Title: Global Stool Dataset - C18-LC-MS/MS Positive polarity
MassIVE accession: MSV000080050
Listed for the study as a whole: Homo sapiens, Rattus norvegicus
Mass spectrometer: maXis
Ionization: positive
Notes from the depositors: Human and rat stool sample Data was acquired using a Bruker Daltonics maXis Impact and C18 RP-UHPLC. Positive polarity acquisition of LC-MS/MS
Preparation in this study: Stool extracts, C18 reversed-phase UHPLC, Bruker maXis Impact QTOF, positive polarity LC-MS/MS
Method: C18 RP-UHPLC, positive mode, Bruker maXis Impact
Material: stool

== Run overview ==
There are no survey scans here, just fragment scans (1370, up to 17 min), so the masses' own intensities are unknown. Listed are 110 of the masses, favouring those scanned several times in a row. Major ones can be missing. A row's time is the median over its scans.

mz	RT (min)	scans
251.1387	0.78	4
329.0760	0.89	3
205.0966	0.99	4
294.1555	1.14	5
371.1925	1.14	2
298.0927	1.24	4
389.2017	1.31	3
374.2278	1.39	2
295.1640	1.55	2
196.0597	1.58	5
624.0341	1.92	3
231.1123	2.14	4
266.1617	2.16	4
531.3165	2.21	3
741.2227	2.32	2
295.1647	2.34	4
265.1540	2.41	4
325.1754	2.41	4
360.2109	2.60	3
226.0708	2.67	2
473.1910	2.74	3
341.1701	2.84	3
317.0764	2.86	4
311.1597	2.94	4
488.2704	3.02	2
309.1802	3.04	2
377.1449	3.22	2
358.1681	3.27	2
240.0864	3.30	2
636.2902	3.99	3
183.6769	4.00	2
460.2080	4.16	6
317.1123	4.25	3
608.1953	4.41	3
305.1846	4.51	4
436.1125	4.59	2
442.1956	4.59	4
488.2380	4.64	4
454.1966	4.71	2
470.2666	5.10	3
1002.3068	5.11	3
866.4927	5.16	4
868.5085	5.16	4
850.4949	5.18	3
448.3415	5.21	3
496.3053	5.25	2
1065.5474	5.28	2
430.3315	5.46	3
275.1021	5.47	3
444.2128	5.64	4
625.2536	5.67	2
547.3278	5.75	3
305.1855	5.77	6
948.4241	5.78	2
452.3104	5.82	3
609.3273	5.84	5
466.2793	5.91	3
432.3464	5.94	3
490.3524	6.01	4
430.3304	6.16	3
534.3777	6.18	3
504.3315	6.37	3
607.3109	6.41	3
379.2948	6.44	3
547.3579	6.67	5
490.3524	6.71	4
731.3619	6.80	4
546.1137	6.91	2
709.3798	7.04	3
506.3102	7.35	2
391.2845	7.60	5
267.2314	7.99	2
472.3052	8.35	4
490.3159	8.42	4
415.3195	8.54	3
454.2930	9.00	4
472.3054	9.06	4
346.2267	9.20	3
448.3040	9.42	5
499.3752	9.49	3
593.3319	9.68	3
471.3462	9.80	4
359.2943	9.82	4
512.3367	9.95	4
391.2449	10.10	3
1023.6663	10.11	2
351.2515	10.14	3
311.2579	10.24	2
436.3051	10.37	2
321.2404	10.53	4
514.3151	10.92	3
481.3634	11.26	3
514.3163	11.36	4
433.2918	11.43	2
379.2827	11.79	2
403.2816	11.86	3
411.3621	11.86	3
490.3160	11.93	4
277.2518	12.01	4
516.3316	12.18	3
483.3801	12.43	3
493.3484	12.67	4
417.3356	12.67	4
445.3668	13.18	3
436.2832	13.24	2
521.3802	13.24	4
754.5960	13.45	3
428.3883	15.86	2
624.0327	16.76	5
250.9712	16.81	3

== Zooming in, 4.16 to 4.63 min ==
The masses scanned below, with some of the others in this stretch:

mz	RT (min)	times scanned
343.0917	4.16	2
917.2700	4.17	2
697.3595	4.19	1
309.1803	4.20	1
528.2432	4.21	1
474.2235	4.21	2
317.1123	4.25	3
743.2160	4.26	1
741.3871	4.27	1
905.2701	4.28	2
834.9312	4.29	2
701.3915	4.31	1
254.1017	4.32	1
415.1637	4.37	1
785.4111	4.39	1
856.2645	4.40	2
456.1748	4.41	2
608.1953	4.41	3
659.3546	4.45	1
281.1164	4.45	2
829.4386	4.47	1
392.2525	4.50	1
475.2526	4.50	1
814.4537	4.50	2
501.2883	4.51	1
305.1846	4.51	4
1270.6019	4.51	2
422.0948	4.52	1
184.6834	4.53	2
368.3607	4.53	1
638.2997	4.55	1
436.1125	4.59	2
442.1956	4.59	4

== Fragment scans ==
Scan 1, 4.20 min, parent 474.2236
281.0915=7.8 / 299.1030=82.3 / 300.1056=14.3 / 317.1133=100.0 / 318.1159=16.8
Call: Composition C24H32N3O7+; not identified further.
Annotated peaks: 281.0915 C16H13N2O3+ | 299.1030 C16H15N2O4+ | 317.1133 C16H17N2O5+

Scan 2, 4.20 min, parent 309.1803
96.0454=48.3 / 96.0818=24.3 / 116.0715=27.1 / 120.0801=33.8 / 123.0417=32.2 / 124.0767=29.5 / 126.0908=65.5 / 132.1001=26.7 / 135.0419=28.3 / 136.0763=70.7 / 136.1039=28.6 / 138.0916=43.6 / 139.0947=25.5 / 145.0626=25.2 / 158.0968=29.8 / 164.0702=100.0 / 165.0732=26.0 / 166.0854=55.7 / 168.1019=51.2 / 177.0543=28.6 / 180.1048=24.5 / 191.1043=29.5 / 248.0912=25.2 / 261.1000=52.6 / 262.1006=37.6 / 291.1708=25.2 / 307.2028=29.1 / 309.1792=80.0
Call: Composition C16H25N2O4+; not identified further.

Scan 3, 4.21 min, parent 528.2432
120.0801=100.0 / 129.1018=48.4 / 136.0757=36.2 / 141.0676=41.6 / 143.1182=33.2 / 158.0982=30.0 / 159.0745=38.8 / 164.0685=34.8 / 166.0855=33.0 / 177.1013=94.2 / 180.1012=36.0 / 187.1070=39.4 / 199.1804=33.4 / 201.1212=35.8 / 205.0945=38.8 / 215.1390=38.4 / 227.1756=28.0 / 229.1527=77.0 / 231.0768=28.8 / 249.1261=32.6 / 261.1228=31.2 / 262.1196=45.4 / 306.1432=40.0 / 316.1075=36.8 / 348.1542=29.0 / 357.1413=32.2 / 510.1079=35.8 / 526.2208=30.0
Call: By mass alone: 143.1182 C7H15N2O+, 136.0757 C8H10NO+, 120.0801 C8H10N+.

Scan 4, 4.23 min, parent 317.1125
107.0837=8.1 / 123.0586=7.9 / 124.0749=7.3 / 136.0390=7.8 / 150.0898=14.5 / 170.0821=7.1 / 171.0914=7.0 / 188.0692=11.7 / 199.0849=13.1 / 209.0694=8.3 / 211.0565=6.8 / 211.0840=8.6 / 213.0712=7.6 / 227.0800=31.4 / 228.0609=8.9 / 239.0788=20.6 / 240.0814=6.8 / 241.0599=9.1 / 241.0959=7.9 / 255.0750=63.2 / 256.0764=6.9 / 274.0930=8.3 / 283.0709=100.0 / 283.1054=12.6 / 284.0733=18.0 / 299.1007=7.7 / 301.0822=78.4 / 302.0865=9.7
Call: Tentative composition C16H17N2O5+.
Annotated peaks: 124.0749 C7H10NO+ | 136.0390 C7H6NO2+ | 171.0914 C11H11N2+ | 188.0692 C11H10NO2+ | 199.0849 C12H11N2O+ | 209.0694 C13H9N2O+ | 227.0800 C13H11N2O2+ | 239.0788 C11H13NO5+• | 241.0599 C13H9N2O3+ | 241.0959 C14H13N2O2+ | 255.0750 C14H11N2O3+ | 283.0709 C15H11N2O4+ | 299.1007 C16H15N2O4+ | 301.0822 C15H13N2O5+
Possible structures (probability): COc1cc(-c2ncc(C=CC(=O)O)cn2)cc(OC)c1OC as [M+H]+, p=0.14 | C[N+](C)(C)c1ccc2c(c1)Oc1c(O)c(O)cc(C(=O)O)c1N2 as [M]+, p=0.04 | COc1cc(C=CC(=O)O)cc(OC)c1Oc1ccc(N)cn1 as [M+H]+, p=0.03 | other, p=0.79

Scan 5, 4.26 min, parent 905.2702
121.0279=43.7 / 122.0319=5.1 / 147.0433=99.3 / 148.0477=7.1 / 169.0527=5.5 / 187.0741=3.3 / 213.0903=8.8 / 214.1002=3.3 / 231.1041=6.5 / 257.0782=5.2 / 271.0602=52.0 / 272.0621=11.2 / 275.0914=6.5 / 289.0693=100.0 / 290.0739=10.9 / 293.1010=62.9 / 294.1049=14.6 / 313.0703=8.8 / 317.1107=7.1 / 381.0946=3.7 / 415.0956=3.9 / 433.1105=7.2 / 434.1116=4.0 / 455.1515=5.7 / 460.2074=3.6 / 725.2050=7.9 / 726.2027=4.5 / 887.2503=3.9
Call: C42H49O22+; most likely C42H48O22 as [M+H]+. No structure assigned.
Annotated peaks: 121.0279 C7H5O2+ | 147.0433 C9H7O2+ | 213.0903 C14H13O2+ | 271.0602 C15H11O5+ | 275.0914 C15H15O5+ | 289.0693 C15H13O6+ | 293.1010 C15H17O6+ | 313.0703 C17H13O6+ | 433.1105 C21H21O10+ | 455.1515 C21H27O11+ | 725.2050 C36H37O16+
Possible structures for C42H48O22 [M+H]+ (probability): CC1OC(OCC2OC(OC3=C(c4ccc(O)c(O)c4)OC4=CC(O)C=C(OC5OC(CO)C(O)C(O)C5O)C4=C3)C(O)C(O)C2O)C(O)C(O)C1OC(=O)C=Cc1ccc(O)cc1 (in silico), p=0.13 | other, p=0.87

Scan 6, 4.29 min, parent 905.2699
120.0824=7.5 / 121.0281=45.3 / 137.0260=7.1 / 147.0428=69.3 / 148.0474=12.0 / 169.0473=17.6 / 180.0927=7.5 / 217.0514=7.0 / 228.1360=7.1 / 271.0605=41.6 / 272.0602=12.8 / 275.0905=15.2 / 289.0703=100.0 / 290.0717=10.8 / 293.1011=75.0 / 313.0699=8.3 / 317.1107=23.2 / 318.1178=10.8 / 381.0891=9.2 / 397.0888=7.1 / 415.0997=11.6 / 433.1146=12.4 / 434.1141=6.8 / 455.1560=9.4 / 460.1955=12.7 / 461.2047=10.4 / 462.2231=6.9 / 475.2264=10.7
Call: C42H49O22+; most likely C42H48O22 as [M+H]+. No structure assigned.
Annotated peaks: 121.0281 C7H5O2+ | 147.0428 C9H7O2+ | 271.0605 C15H11O5+ | 275.0905 C15H15O5+ | 289.0703 C15H13O6+ | 293.1011 C15H17O6+ | 313.0699 C17H13O6+ | 397.0888 C21H17O8+ | 415.0997 C21H19O9+ | 475.2264 C33H31O3+
Possible structures for C42H48O22 [M+H]+ (probability): CC1OC(OCC2OC(OC3=C(c4ccc(O)c(O)c4)OC4=CC(O)C=C(OC5OC(CO)C(O)C(O)C5O)C4=C3)C(O)C(O)C2O)C(O)C(O)C1OC(=O)C=Cc1ccc(O)cc1 (in silico), p=0.13 | other, p=0.87

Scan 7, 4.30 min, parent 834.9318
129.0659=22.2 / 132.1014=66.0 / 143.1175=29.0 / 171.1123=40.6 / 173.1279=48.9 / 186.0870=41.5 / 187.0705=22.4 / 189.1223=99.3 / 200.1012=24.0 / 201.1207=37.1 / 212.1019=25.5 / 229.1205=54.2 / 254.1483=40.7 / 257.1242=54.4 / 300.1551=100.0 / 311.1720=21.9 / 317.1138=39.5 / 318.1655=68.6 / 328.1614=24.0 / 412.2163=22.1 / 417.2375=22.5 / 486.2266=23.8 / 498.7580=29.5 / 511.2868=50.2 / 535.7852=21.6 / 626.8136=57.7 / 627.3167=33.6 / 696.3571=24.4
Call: By mass alone: 171.1123 C8H15N2O2+, 143.1175 C7H15N2O+.

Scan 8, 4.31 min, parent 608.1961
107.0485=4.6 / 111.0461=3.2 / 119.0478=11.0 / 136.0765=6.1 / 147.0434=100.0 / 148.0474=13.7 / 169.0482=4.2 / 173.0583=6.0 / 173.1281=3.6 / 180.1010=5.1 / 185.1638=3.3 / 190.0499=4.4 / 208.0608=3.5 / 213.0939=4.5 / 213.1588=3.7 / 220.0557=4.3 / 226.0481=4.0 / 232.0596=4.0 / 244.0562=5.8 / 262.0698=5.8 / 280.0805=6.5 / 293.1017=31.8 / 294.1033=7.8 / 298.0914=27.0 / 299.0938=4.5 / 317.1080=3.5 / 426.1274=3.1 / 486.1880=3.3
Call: Tentative composition C28H34NO14+.
Annotated peaks: 107.0485 C7H7O+ | 119.0478 C8H7O+ | 147.0434 C9H7O2+ | 169.0482 C8H9O4+ | 173.0583 C11H9O2+ | 180.1010 C10H14NO2+ | 190.0499 C10H8NO3+ | 262.0698 C13H12NO5+ | 280.0805 C13H14NO6+ | 293.1017 C15H17O6+ | 298.0914 C13H16NO7+

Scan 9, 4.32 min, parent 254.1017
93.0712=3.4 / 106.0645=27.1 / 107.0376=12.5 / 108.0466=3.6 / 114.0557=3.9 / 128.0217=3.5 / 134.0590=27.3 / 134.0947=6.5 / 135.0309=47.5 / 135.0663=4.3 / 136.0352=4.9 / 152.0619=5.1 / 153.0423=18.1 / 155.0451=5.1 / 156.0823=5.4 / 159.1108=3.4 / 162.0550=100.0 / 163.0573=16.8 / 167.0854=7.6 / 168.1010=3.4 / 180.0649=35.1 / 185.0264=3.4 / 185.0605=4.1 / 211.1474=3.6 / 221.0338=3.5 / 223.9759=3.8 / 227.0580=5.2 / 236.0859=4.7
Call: C12H16NO5+; most likely C12H15NO5 as [M+H]+. No structure assigned.
Annotated peaks: 106.0645 C7H8N+ | 134.0590 C8H8NO+ | 135.0309 C7H5NO2+• | 153.0423 C7H7NO3+• | 162.0550 C9H8NO2+ | 180.0649 C9H10NO3+

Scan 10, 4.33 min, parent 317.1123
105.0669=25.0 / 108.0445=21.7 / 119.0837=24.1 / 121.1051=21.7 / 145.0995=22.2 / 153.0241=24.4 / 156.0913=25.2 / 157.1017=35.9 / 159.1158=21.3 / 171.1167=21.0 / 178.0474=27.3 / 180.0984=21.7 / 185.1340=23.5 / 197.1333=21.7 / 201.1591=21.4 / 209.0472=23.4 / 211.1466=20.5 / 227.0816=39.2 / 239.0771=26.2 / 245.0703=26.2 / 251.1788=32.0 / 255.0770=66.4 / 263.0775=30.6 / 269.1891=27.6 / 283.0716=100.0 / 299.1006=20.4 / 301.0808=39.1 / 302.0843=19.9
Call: Tentative composition C16H17N2O5+. This scan alone may not settle the call.

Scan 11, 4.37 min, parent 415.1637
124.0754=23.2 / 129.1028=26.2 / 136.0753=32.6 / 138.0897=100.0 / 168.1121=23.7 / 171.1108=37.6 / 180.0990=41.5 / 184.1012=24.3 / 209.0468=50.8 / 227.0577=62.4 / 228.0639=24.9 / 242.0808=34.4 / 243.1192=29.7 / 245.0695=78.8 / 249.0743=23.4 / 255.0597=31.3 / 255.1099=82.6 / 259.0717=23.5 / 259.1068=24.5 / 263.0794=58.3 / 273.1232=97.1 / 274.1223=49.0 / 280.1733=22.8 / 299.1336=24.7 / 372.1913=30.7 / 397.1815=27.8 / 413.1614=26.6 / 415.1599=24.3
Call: By mass alone: 168.1121 C8H14N3O+, 136.0753 C8H10NO+, 124.0754 C7H10NO+.

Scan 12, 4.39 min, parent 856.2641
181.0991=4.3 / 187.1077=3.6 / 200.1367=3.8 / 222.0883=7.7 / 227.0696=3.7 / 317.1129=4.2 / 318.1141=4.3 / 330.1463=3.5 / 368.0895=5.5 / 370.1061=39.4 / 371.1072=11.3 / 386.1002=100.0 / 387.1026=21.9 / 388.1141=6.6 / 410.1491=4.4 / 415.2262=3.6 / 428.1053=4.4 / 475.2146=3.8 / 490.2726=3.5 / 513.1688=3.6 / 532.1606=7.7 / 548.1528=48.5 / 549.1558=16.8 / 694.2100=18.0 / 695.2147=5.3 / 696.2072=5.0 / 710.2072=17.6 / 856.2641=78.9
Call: Tentative composition C41H46NO19+.
Annotated peaks: 368.0895 C23H14NO4+ | 370.1061 C23H16NO4+ | 386.1002 C23H16NO5+ | 410.1491 C12H28NO14+ | 532.1606 C29H26NO9+ | 548.1528 C29H26NO10+ | 694.2100 C35H36NO14+ | 696.2072 C38H34NO12+ | 710.2072 C35H36NO15+

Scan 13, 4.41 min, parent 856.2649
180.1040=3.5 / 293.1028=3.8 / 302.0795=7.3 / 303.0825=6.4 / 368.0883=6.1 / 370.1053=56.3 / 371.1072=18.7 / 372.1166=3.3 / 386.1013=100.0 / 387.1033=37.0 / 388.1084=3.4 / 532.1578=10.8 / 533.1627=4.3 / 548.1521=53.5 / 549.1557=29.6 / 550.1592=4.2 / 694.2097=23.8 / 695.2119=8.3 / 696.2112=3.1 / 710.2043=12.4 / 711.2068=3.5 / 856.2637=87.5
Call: Tentative composition C41H46NO19+.
Annotated peaks: 302.0795 C19H12NO3+ | 370.1053 C23H16NO4+ | 386.1013 C23H16NO5+ | 532.1578 C29H26NO9+ | 548.1521 C29H26NO10+ | 549.1557 C26H29O13+ | 694.2097 C35H36NO14+ | 710.2043 C35H36NO15+ | 856.2637 C41H46NO19+ (precursor)

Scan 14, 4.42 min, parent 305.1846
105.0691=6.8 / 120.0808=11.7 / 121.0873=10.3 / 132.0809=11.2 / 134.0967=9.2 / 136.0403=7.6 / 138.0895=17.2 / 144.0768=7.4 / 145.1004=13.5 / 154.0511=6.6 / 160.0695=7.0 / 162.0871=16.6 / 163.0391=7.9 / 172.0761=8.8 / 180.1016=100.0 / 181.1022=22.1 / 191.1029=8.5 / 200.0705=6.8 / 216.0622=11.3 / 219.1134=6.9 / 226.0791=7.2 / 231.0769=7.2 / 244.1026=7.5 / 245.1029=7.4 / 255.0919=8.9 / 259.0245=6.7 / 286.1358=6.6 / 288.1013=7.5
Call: Tentative composition C17H25N2O3+.
Annotated peaks: 105.0691 C8H9+ | 120.0808 C8H10N+ | 121.0873 C8H11N+• | 132.0809 C9H10N+ | 134.0967 C9H12N+ | 145.1004 C11H13+ | 163.0391 C9H7O3+ | 172.0761 C11H10NO+ | 180.1016 C10H14NO2+

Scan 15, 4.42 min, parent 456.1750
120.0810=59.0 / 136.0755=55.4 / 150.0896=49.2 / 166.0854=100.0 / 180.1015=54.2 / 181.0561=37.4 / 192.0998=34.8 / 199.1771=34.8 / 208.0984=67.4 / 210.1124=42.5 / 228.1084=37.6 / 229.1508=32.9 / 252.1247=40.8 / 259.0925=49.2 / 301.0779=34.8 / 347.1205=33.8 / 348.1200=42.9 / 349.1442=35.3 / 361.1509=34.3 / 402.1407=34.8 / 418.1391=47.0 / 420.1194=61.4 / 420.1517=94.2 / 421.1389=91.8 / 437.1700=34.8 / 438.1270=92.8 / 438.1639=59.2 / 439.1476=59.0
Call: Tentative composition C23H26N3O7+.
Annotated peaks: 120.0810 C8H10N+ | 136.0755 C8H10NO+ | 166.0854 C9H12NO2+ | 180.1015 C10H14NO2+ | 208.0984 C14H12N2+• | 210.1124 C11H16NO3+ | 228.1084 C10H16N2O4+• | 252.1247 C16H16N2O+• | 259.0925 C10H15N2O6+ | 361.1509 C19H23NO6+• | 402.1407 C20H22N2O7+• | 420.1517 C23H22N3O5+ | 421.1389 C23H21N2O6+ | 438.1639 C23H24N3O6+ | 439.1476 C23H23N2O7+

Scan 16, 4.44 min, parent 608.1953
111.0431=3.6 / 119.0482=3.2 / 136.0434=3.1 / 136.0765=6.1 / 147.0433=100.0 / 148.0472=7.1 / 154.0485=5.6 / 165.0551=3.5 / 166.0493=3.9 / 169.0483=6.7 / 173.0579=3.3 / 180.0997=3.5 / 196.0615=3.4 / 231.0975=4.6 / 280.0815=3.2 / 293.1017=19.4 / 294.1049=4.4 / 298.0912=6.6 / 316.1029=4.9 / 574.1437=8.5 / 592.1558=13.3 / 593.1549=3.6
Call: Composition C28H34NO14+; not identified further.
Annotated peaks: 147.0433 C9H7O2+ | 154.0485 C7H8NO3+ | 169.0483 C8H9O4+ | 293.1017 C15H17O6+ | 298.0912 C13H16NO7+ | 316.1029 C13H18NO8+

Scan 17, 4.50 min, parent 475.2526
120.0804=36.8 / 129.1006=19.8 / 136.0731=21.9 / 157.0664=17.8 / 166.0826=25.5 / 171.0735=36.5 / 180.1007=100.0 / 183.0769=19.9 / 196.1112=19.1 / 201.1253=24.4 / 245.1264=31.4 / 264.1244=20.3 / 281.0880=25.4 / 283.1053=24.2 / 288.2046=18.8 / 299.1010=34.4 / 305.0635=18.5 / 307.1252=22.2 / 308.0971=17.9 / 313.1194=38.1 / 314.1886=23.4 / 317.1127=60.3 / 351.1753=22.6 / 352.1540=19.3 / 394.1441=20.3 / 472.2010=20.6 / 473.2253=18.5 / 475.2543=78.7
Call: By mass alone: 120.0804 C8H10N+.

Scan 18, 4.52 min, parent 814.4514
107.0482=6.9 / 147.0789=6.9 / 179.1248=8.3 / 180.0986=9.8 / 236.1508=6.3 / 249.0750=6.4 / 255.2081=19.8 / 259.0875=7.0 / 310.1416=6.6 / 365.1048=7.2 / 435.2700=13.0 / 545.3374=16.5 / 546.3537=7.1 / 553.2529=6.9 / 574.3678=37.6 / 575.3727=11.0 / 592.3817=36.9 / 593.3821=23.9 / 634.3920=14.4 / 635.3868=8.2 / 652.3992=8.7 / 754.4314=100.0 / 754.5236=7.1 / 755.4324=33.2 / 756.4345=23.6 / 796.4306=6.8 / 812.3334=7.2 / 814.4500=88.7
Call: Mass differences fit C2H4O2 to 754.4314.

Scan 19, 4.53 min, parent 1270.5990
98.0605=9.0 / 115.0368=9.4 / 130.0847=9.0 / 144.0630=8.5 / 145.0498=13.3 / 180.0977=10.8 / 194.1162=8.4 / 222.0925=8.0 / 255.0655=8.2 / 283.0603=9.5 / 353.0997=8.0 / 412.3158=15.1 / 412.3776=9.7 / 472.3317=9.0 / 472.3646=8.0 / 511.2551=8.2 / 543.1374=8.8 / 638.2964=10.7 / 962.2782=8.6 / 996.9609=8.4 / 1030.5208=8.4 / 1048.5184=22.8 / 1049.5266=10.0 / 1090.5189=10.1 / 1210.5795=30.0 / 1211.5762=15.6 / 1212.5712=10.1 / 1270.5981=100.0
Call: C58H96NO29+; most likely C58H95NO29 as [M+H]+. No structure assigned. This scan alone may not settle the call.
Annotated peaks: 98.0605 C5H8NO+ | 145.0498 C6H9O4+ | 194.1162 C11H16NO2+ | 255.0655 C15H11O4+ | 283.0603 C16H11O5+ | 353.0997 C20H17O6+ | 412.3776 C25H50NO3+ | 472.3317 C33H44O2+• | 511.2551 C29H37NO7+• | 1048.5184 C46H82NO25+ | 1049.5266 C46H83NO25+• | 1210.5795 C56H92NO27+ | 1212.5712 C56H92O28+• | 1270.5981 C58H96NO29+ (precursor)
Possible structures for C58H95NO29 [M+H]+ (probability): Esculeoside A, CC(=O)OC1CC(COC2OC(CO)C(O)C(O)C2O)CNC12OC1CC3C4CCC5CC(OC6OC(CO)C(OC7OC(CO)C(O)C(OC8OCC(O)C(O)C8O)C7OC7OC(CO)C(O)C(O)C7O)C(O)C6O)CCC5(C)C4CCC3(C)C1C2C, p=0.28 | other, p=0.72

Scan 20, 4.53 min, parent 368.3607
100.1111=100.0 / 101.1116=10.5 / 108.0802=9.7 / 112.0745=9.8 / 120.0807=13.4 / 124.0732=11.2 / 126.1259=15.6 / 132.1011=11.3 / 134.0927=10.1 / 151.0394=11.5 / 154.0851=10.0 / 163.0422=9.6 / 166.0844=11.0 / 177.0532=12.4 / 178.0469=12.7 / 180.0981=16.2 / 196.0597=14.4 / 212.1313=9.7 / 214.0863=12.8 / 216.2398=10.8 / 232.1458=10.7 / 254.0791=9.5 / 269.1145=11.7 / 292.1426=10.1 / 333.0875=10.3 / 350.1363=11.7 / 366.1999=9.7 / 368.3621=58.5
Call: By mass alone: 120.0807 C8H10N+, 108.0802 C7H10N+, 100.1111 C6H14N+.

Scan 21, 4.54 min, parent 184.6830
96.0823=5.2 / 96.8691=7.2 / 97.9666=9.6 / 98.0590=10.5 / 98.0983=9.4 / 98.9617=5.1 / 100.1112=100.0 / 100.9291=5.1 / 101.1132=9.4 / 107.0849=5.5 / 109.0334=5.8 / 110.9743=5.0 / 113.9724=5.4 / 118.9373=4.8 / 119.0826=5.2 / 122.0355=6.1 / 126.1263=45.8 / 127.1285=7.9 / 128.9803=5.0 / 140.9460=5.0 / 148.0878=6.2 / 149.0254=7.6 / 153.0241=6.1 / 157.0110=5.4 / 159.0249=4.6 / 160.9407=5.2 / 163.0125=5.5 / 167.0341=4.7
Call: No annotation.

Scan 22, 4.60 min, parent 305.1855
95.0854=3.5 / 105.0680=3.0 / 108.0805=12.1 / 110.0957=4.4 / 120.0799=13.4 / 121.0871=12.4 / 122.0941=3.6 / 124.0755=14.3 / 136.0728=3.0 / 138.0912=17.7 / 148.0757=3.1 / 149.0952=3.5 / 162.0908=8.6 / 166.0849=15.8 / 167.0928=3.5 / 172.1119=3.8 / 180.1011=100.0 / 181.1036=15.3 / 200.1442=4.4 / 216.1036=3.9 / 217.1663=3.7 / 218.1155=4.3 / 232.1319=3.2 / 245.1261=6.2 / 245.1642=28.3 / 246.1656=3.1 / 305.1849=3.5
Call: Composition C17H25N2O3+; not identified further.
Annotated peaks: 108.0805 C7H10N+ | 110.0957 C7H12N+ | 120.0799 C8H10N+ | 124.0755 C7H10NO+ | 138.0912 C8H12NO+ | 162.0908 C10H12NO+ | 166.0849 C9H12NO2+ | 180.1011 C10H14NO2+ | 245.1642 C15H21N2O+ | 305.1849 C17H25N2O3+ (precursor)

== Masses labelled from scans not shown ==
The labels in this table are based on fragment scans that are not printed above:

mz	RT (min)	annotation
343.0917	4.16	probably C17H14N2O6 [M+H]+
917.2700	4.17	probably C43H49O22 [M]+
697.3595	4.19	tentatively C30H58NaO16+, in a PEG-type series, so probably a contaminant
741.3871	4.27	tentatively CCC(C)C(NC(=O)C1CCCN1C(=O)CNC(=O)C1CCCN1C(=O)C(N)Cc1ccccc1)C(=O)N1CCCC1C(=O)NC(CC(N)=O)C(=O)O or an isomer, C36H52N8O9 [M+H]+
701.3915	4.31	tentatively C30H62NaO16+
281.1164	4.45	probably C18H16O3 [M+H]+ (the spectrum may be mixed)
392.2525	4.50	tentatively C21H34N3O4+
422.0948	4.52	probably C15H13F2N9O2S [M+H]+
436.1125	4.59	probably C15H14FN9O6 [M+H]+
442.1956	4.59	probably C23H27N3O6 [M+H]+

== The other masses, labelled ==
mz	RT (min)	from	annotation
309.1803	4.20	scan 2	probably C16H25N2O4+
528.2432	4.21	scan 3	unknown
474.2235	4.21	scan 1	C24H32N3O7+
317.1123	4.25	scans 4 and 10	tentatively C16H17N2O5+
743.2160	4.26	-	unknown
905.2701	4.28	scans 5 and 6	probably C42H48O22 [M+H]+
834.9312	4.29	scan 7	unknown
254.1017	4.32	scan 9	probably C12H15NO5 [M+H]+
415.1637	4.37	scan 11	unknown
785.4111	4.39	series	likely an ethoxylated polymer, one of a series with steps of C2H4O
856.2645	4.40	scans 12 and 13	tentatively C41H46NO19+
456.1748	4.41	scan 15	tentatively C23H26N3O7+
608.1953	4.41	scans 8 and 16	tentatively C28H34NO14+
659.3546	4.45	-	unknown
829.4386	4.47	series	likely an ethoxylated polymer, one of a series with steps of C2H4O
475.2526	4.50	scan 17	unknown
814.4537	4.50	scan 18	unknown
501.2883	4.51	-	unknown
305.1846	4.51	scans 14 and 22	tentatively C17H25N2O3+
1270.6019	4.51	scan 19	probably C58H95NO29 [M+H]+
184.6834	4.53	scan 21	unknown
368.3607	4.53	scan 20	unknown
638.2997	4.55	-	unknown